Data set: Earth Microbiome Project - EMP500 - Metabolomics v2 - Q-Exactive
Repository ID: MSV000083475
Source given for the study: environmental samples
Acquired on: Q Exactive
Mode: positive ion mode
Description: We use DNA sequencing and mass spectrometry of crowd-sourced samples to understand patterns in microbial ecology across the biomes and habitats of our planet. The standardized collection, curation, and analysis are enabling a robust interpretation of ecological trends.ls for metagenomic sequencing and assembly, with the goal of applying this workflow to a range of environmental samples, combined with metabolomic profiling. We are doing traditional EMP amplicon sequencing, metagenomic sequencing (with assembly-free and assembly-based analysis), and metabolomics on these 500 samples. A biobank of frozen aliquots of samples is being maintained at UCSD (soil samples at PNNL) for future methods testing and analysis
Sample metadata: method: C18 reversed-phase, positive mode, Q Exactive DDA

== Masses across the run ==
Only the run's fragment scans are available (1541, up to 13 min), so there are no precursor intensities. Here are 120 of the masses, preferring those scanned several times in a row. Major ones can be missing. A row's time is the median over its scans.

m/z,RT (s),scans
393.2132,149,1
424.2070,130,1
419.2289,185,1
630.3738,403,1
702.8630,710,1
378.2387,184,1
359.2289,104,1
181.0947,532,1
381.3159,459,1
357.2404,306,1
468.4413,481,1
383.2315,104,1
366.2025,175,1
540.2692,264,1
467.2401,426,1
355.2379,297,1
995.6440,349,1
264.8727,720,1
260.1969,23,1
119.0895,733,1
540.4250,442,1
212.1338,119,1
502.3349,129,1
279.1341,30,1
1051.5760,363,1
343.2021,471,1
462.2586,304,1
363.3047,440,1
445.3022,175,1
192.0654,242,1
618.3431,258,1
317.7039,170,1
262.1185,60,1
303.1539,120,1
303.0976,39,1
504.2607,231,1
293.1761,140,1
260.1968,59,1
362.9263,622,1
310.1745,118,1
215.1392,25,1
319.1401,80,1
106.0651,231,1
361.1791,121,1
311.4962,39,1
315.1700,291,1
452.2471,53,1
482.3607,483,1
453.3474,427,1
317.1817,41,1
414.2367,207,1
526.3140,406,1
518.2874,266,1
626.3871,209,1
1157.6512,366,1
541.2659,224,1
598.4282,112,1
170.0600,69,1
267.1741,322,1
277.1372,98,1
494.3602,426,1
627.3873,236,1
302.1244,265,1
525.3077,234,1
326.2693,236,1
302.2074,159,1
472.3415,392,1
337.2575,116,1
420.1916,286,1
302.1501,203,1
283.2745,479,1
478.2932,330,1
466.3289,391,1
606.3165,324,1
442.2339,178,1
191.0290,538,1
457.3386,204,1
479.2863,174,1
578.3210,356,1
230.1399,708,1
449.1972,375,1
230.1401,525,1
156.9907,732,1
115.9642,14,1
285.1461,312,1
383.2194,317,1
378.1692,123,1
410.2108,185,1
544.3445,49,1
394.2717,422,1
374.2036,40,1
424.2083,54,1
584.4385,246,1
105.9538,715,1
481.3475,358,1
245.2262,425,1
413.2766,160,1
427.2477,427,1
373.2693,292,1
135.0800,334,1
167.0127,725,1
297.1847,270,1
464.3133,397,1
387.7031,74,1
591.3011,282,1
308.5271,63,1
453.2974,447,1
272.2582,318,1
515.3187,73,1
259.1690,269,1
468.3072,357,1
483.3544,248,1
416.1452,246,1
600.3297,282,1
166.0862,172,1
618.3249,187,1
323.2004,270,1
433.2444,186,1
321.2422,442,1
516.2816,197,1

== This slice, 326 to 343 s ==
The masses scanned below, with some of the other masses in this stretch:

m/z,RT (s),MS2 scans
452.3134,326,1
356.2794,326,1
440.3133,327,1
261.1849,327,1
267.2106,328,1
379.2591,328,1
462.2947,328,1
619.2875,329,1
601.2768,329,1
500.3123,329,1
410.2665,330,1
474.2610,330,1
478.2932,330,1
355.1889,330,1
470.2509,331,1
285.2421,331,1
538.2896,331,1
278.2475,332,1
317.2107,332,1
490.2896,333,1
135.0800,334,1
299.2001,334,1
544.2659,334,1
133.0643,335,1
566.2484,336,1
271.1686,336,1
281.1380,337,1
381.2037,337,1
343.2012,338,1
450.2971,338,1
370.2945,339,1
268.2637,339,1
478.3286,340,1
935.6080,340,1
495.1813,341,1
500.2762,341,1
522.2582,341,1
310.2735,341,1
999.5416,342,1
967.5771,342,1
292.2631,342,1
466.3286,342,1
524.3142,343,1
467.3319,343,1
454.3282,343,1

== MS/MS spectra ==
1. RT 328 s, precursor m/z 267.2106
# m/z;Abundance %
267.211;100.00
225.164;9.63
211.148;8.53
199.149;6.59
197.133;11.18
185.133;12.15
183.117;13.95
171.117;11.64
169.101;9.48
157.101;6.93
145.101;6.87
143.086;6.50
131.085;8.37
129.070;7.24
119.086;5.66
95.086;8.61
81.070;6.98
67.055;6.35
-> Composition C20H27+; not identified further. Confidence 1.00.

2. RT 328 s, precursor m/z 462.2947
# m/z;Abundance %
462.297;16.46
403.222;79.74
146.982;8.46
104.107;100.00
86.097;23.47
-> Mass differences fit C3H9N to 403.222. Likely the lipid LPC O-13:0 (C21H46NO6P, [M+Na]+). Confidence 0.80.

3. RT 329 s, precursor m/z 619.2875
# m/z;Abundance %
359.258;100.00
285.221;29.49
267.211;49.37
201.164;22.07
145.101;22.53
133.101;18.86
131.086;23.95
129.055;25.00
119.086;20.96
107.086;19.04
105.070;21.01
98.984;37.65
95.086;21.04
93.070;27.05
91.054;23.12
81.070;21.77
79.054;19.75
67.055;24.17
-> Likely the lipid LPI 20:5 (C29H47O12P, [M+H]+). Confidence 0.80.

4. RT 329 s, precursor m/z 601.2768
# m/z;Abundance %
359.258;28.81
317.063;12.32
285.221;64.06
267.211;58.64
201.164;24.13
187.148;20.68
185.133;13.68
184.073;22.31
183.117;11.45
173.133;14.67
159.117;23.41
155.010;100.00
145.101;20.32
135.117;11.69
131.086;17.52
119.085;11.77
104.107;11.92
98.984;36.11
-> Elutes with scan 3, and together they fit one molecule, C29H47O12P, as [M+H]+ there and [M+H-H2O]+ here. So this ion is probably C29H46O11P+.

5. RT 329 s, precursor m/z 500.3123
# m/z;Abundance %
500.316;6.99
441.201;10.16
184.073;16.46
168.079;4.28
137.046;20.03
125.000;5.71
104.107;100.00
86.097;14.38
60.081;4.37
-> Composition C26H47NO6P+; not identified further. Confidence 0.97.

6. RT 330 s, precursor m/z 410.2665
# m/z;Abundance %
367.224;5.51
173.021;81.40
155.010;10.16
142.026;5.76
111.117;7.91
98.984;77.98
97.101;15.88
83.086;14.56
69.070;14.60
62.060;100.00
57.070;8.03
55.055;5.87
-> A weak lead: LPE O-14:1, C19H40NO6P, [M+H]+. Confidence 0.60.

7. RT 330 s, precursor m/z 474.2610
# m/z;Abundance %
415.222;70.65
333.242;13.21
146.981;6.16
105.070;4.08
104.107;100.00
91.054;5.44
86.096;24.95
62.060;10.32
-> Mass differences fit C2H8NO4P to 333.242. Low-mass fragments fit 104.107 C5H14NO+, 91.054 C7H7+, 86.096 C5H12N+, 62.060 C2H8NO+. Possible markers: 104.107 (choline). No confident formula. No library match.

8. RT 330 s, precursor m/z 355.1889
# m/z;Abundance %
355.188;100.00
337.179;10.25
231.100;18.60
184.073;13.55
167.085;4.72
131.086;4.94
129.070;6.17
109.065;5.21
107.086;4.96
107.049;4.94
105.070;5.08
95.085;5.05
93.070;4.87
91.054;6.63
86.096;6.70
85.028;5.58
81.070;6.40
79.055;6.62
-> Mass differences fit H2O to 337.179. Low-mass fragments fit 129.070 C10H9+, 91.054 C7H7+, 86.096 C5H12N+, 81.070 C6H9+, 79.055 C6H7+. Possible markers: 91.054 (benzyl or tropylium). No confident formula. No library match.

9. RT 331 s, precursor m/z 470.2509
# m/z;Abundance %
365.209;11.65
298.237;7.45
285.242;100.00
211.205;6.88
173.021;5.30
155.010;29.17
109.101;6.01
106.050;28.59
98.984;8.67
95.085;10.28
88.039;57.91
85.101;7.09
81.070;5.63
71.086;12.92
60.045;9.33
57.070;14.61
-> A weak lead: LPS 14:0, C20H40NO9P, [M+H]+. Confidence 0.59.

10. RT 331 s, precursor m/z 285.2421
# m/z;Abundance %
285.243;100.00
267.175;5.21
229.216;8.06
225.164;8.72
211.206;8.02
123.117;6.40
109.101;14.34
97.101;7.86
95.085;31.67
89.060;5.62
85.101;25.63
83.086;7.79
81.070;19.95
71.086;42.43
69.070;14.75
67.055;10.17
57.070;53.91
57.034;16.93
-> Composition C17H33O3+; not identified further. Confidence 1.00. Likely class: Glycerolipids.

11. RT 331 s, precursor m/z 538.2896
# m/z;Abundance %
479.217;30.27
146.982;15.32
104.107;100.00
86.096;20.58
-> Mass differences fit C3H9N to 479.217. A weak lead: LPC 18:4, C26H46NO7P, [M+Na]+. Confidence 0.59.

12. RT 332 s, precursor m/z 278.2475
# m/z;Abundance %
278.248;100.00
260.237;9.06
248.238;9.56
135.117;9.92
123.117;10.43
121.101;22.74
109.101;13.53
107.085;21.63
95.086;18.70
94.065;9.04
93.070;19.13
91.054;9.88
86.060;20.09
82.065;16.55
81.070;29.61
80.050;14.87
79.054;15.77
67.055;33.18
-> Composition C18H32NO+; not identified further. Confidence 0.98.

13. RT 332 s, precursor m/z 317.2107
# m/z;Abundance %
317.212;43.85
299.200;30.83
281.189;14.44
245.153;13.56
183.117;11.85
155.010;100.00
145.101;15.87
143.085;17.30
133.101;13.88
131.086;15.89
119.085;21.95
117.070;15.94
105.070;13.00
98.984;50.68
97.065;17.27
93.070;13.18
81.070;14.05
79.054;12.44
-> Mass differences fit H2O to 299.200, 2 H2O to 281.189. Composition C20H29O3+; not identified further. Confidence 0.99.

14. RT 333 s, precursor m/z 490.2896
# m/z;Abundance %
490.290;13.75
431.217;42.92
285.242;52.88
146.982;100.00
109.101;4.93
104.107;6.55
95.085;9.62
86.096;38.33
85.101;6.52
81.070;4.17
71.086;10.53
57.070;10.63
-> Mass differences fit C3H9N to 431.217. A weak lead: LPC 14:0, C22H46NO7P, [M+Na]+. Confidence 0.67.

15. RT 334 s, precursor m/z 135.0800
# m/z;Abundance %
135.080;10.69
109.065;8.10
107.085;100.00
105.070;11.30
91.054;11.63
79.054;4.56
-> Mass differences fit CO to 107.085, CH2O to 105.070. Ion C9H11O+, likely [M+H]+ of C9H10O; structure open. Confidence 0.88. Likely class: Benzene and substituted derivatives.
Ranked candidates for C9H10O [M+H]+: 3,4-Dimethylbenzaldehyde, Cc1ccc(C=O)cc1C (0.15); 2,4-Dimethylbenzaldehyde, Cc1ccc(C=O)c(C)c1 (0.07); 3,5-Dimethylbenzaldehyde, Cc1cc(C)cc(C=O)c1 (0.04); not listed (0.74)

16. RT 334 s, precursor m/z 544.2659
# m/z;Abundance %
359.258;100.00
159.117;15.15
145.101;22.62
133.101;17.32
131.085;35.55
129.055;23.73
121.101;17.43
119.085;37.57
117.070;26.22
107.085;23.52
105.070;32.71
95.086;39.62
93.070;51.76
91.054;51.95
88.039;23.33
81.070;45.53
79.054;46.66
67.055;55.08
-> Likely the lipid LPS 20:5 (C26H42NO9P, [M+H]+). Confidence 0.90.

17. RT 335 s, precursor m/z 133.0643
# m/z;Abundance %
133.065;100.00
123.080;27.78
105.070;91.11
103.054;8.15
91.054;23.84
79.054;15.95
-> Composition C9H9O+; not identified further. Confidence 1.00. Likely class: Benzene and substituted derivatives.

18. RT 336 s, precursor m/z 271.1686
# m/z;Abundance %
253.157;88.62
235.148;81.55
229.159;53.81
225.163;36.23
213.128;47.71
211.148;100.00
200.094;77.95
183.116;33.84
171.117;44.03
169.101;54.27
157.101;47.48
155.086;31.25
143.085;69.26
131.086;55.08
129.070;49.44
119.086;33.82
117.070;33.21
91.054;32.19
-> Mass differences fit H2O to 253.157, 2 H2O to 235.148, C2H2O to 229.159, C2H4O2 to 211.148. Low-mass fragments fit 169.101 C13H13+, 157.101 C12H13+, 143.085 C11H11+, 131.086 C10H11+, 129.070 C10H9+. No confident formula. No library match.

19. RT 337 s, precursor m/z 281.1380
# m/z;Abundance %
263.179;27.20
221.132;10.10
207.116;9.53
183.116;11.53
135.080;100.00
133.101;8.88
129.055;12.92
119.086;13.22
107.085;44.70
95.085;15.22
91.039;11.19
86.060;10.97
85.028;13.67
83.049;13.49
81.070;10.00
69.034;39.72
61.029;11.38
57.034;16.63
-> Composition C15H21O5+; not identified further. Confidence 1.00.
Ranked candidates for C15H22O6 [M+H-H2O]+: Cc1ccc(C2OC(CO)C(O)C(C(O)CO)O2)cc1C (0.18); Cc1ccc(C2OCC(O)C(C(O)C(O)CO)O2)cc1C (0.08); not listed (0.74)

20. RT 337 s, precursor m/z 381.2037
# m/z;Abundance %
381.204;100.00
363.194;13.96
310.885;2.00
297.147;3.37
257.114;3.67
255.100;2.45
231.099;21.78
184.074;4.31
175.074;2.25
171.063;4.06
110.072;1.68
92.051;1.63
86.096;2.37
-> Mass differences fit H2O to 363.194. Low-mass fragments fit 110.072 C5H8N3+, 86.096 C5H12N+. Ranked ion formulas (unconfirmed): C20H25N6O2+ 0.72. Top candidate: [M+H]+ of C20H24N6O2. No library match.

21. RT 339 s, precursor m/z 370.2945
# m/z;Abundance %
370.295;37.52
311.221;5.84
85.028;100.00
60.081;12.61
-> Ion C21H40NO4+, likely [M]+ of C21H40NO4; structure open. Confidence 0.89. Likely class: Fatty Acyls.

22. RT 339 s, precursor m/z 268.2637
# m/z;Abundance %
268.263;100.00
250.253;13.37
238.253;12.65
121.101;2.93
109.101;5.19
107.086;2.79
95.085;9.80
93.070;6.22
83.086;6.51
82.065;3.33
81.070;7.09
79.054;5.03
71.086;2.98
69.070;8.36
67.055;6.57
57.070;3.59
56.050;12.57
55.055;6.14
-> Composition C17H34NO+; not identified further. Confidence 1.00.

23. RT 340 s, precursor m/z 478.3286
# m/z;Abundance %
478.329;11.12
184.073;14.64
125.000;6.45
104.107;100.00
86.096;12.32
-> Likely the lipid LPC O-16:2 (C24H48NO6P, [M+H]+). Confidence 0.80.

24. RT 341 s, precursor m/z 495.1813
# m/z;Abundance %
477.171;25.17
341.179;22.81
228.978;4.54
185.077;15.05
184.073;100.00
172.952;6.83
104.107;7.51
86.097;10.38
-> Mass differences fit H2O to 477.171. Low-mass fragments fit 104.107 C5H14NO+, 86.097 C5H12N+. No confident formula. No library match.

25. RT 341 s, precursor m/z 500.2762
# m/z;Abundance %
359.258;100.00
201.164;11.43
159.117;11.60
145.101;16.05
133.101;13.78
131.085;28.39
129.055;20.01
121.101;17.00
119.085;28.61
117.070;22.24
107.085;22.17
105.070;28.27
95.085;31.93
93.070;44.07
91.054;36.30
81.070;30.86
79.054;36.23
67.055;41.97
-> Level 3: LPE 20:5 | C25H42NO7P | [M+H]+. Double-bond position and branching are not determined.

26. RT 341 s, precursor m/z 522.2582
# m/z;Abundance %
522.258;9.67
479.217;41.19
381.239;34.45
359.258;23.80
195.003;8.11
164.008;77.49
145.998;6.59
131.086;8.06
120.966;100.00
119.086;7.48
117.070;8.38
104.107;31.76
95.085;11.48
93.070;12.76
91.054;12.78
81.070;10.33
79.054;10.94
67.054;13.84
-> Elutes with scan 25, and the two masses fit one molecule, C25H42NO7P, as [M+H]+ there and [M+Na]+ here. So this ion is probably C25H42NNaO7P+.

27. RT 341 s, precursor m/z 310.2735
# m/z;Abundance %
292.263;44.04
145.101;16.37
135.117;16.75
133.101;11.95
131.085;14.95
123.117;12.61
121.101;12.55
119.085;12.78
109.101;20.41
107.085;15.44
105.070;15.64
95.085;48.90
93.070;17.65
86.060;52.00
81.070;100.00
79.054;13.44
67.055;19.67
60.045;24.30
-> Composition C19H36NO2+; not identified further. Confidence 1.00.

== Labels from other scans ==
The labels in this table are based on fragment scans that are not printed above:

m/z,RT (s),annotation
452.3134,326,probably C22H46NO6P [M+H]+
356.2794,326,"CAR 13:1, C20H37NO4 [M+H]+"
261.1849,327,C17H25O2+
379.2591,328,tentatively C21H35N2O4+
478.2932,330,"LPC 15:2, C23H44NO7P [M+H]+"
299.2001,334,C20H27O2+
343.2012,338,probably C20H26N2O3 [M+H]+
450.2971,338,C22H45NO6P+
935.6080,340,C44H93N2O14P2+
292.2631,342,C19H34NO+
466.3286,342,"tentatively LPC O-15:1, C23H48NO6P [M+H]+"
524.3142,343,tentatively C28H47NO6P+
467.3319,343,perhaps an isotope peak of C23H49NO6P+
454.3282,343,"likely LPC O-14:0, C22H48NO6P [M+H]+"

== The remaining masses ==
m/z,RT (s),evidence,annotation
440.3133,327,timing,probably [M+H]+ of the molecule that gives 462.2947 (likely LPC O-13:0)
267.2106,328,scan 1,C20H27+
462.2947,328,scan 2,"likely LPC O-13:0, C21H46NO6P [M+Na]+"
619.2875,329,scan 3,"likely LPI 20:5, C29H47O12P [M+H]+"
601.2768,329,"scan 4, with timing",probably [M+H-H2O]+ of the molecule that gives 619.2875 (likely LPI 20:5)
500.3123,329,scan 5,C26H47NO6P+
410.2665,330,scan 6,"tentatively LPE O-14:1, C19H40NO6P [M+H]+"
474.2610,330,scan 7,no label
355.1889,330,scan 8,no label
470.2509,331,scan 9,"tentatively LPS 14:0, C20H40NO9P [M+H]+"
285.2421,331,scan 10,C17H33O3+
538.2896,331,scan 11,"tentatively LPC 18:4, C26H46NO7P [M+Na]+"
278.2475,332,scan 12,C18H32NO+
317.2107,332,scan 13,C20H29O3+
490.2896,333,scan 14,"tentatively LPC 14:0, C22H46NO7P [M+Na]+"
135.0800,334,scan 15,probably C9H10O [M+H]+
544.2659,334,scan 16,"likely LPS 20:5, C26H42NO9P [M+H]+"
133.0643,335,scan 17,C9H9O+
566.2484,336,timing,probably [M+Na]+ of the molecule that gives 544.2659 (likely LPS 20:5)
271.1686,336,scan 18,no label
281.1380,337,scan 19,C15H21O5+
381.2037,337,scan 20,no label
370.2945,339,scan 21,probably C21H40NO4 [M]+
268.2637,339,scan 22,C17H34NO+
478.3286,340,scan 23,"likely LPC O-16:2, C24H48NO6P [M+H]+"
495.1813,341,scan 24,no label
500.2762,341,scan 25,"LPE 20:5, C25H42NO7P [M+H]+"
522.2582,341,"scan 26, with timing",probably [M+Na]+ of the molecule that gives 500.2762 (LPE 20:5)
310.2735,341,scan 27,C19H36NO2+
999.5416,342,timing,probably [2M+H]+ of the molecule that gives 500.2762 (LPE 20:5)
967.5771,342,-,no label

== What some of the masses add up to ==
- At 328 s, 2 masses probably come from one molecule, likely LPC O-13:0 (C21H46NO6P): 462.2947 [M+Na]+ and 440.3133 [M+H]+.
- At 329 s, 2 masses probably come from one molecule, likely LPI 20:5 (C29H47O12P): 619.2875 [M+H]+ and 601.2768 [M+H-H2O]+.
- At 334 s, 2 masses probably come from one molecule, likely LPS 20:5 (C26H42NO9P): 544.2659 [M+H]+ and 566.2484 [M+Na]+.
- At 341 s, 3 masses probably come from one molecule, LPE 20:5 (C25H42NO7P): 500.2762 [M+H]+, 522.2582 [M+Na]+ and 999.5416 [2M+H]+.